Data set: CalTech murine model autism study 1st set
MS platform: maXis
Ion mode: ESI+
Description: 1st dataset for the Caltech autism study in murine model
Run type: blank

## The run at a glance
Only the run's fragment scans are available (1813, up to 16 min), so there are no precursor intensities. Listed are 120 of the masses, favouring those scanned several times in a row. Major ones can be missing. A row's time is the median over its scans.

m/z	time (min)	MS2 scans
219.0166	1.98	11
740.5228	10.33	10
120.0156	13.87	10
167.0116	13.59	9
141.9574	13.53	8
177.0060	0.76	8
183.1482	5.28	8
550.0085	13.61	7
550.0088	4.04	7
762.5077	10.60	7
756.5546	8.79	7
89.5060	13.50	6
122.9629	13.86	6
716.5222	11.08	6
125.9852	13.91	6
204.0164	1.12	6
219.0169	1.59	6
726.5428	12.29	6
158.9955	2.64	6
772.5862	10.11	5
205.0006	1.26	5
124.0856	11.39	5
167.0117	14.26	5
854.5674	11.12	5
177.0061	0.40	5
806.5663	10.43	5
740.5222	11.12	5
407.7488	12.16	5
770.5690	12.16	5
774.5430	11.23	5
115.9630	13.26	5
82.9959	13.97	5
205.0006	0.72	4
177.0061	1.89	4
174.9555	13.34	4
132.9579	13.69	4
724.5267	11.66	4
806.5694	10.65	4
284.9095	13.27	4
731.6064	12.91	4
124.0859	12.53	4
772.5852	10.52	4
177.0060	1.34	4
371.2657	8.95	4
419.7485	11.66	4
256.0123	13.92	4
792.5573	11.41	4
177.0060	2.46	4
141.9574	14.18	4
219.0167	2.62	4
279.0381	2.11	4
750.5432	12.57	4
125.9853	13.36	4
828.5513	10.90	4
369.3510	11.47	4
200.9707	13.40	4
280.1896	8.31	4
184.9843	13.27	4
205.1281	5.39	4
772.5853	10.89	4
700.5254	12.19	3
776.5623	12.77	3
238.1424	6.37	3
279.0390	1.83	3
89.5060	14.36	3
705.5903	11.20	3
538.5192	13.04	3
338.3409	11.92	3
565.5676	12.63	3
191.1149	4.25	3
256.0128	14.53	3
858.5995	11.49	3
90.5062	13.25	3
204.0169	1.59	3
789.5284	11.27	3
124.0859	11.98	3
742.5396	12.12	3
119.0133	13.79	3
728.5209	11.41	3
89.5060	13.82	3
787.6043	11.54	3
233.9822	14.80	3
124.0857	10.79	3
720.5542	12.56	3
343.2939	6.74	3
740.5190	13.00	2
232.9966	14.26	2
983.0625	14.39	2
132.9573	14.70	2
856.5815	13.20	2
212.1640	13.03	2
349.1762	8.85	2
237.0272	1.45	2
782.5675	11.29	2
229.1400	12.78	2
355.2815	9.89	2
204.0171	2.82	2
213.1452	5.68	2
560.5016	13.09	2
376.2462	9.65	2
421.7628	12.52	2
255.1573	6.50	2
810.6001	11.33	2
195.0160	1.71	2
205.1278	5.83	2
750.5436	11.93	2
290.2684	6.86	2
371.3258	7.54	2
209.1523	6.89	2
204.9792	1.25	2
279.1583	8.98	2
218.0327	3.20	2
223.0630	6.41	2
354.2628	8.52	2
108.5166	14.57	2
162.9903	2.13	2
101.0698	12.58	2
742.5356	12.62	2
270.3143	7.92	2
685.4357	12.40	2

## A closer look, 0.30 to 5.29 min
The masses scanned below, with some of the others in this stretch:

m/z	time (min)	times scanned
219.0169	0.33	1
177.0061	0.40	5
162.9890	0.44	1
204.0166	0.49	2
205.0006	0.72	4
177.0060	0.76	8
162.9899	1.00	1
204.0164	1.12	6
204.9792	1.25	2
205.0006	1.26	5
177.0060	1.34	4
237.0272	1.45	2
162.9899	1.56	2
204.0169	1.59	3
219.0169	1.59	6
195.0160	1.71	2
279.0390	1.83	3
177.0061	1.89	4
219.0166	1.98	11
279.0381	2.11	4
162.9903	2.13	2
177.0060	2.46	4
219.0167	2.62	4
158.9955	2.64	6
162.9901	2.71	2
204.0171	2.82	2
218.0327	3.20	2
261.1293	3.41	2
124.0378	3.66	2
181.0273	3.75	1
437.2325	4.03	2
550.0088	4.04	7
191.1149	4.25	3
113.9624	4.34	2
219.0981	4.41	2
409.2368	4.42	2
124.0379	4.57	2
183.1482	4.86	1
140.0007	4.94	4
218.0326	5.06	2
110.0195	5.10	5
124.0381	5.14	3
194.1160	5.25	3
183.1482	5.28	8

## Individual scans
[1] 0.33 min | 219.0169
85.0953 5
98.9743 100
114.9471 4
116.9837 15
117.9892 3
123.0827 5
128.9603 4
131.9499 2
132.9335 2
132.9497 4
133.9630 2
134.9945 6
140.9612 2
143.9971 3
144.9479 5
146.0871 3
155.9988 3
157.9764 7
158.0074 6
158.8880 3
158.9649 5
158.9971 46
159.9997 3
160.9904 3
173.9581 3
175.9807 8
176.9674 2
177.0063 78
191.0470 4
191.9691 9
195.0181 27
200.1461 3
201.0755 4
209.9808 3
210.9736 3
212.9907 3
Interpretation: Likely metal adduct ion.

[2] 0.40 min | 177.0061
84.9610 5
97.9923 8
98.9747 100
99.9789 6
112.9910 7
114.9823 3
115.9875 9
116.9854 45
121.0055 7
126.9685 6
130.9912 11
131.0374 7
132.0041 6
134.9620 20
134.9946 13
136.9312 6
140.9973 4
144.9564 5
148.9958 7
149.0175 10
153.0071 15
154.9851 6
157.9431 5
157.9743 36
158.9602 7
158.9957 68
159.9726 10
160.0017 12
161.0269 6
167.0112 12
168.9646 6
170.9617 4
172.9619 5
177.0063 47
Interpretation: Likely inorganic or metal-containing ion. This scan alone may not settle the call.

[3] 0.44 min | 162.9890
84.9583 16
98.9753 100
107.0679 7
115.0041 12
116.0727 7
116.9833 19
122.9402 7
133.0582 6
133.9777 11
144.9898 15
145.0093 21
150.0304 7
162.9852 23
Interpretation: Likely inorganic or metal-containing ion.

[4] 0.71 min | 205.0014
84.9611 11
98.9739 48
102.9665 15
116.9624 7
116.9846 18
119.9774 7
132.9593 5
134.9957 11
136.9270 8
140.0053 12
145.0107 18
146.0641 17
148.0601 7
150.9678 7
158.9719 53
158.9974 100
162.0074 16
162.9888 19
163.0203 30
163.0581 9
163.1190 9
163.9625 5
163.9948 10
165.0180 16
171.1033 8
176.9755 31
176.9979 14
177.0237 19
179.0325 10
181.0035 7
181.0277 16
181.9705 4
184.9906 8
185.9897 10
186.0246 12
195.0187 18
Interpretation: Ion formula probably C6H6ClN2O4+. This scan alone may not settle the call. Much of the strong signal is not assigned to this ion.

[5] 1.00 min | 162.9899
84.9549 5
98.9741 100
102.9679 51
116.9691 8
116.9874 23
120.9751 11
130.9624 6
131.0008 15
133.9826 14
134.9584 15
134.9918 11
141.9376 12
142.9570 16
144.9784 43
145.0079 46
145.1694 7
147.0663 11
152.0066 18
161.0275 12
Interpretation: Likely inorganic or metal-containing ion.

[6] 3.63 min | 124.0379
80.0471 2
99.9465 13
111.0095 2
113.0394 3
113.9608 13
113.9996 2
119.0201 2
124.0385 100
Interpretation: Likely inorganic or metal-containing ion. This scan alone may not settle the call.

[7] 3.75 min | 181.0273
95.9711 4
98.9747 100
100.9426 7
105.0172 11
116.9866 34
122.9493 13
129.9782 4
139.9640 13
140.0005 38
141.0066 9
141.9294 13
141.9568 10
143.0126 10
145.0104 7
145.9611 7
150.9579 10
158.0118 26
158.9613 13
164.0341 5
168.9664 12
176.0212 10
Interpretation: Composition C4H9N2O4S+; not identified further. This ion alone may not settle the call.
Fragment ions:
  98.9747 = H3O4S+ (C4H6N2 lost)
  105.0172 = C3H5O4+ (CH4N2S lost)
  140.0005 = C2H6NO4S+ (C2H3N lost)

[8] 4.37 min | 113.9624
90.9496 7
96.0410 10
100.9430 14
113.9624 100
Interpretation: Likely inorganic or metal-containing ion.

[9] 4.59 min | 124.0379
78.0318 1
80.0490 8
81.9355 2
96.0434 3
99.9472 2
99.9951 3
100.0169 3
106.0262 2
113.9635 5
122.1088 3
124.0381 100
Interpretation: Mass differences fit H2O to 106.0262, CO to 96.0434, CO2 to 80.0490, CH2O2 to 78.0318.

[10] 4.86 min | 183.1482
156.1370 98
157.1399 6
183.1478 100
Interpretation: C10H19N2O+; most likely C10H18N2O as [M+H]+. No structure assigned.
Fragment ions:
  156.1370 = C9H18NO+ (HCN lost)
  183.1478 = precursor

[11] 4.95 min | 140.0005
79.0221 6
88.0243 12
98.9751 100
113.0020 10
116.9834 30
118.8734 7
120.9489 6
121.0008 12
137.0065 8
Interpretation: Likely inorganic or metal-containing ion.

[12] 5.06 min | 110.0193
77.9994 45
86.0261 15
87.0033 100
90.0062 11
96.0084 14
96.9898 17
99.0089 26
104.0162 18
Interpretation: Likely inorganic or metal-containing ion.

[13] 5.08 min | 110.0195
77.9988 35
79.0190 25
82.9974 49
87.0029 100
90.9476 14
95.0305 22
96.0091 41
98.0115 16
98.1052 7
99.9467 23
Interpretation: Likely inorganic or metal-containing ion. This scan alone may not settle the call.

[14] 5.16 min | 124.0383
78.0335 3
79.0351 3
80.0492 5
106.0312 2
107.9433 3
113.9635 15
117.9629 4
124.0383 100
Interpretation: Mass differences fit CO2 to 80.0492, CH2O2 to 78.0335.

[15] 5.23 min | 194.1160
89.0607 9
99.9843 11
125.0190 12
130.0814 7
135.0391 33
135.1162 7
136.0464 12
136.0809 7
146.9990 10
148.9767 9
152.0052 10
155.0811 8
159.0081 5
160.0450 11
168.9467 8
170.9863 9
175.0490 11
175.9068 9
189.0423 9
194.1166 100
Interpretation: Ion formula probably C11H16NO2+. This scan alone may not settle the call.

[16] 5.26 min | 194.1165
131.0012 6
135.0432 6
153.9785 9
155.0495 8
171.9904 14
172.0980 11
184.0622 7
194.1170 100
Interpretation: Ion formula probably C11H16NO2+. This scan alone may not settle the call.

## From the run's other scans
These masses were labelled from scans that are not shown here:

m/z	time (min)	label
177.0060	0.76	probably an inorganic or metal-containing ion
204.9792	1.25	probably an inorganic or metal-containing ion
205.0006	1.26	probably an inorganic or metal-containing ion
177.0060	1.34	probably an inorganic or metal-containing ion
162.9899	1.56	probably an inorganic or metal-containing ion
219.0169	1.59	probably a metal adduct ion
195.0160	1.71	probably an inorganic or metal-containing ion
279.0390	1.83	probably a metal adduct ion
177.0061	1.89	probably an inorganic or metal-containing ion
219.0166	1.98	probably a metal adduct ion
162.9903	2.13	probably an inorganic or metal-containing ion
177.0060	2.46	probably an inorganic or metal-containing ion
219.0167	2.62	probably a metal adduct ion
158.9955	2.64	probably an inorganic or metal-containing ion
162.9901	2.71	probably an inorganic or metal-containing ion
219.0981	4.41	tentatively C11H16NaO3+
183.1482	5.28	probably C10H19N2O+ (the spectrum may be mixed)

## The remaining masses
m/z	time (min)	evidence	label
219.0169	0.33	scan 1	probably a metal adduct ion
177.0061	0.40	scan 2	probably an inorganic or metal-containing ion
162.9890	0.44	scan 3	probably an inorganic or metal-containing ion
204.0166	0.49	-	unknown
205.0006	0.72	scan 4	tentatively C6H6ClN2O4+ (the spectrum may be mixed)
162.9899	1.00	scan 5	probably an inorganic or metal-containing ion
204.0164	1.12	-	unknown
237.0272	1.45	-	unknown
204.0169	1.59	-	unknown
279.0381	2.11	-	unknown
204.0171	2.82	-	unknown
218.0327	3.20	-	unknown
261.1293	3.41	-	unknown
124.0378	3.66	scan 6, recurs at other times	probably an inorganic or metal-containing ion (perhaps background, or a peak's tail)
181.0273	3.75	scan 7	probably C4H9N2O4S+
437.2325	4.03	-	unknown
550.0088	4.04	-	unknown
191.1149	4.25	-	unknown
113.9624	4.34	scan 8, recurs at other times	probably an inorganic or metal-containing ion (perhaps background, or a peak's tail)
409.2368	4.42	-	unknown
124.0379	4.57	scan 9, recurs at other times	unknown (perhaps background, or a peak's tail)
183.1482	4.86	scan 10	probably C10H18N2O [M+H]+
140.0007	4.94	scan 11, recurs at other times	probably an inorganic or metal-containing ion (perhaps background, or a peak's tail)
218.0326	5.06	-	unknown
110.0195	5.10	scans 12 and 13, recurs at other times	probably an inorganic or metal-containing ion (perhaps background, or a peak's tail)
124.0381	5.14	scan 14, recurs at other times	unknown (perhaps background, or a peak's tail)
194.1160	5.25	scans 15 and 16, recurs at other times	tentatively C11H16NO2+ (perhaps background, or a peak's tail)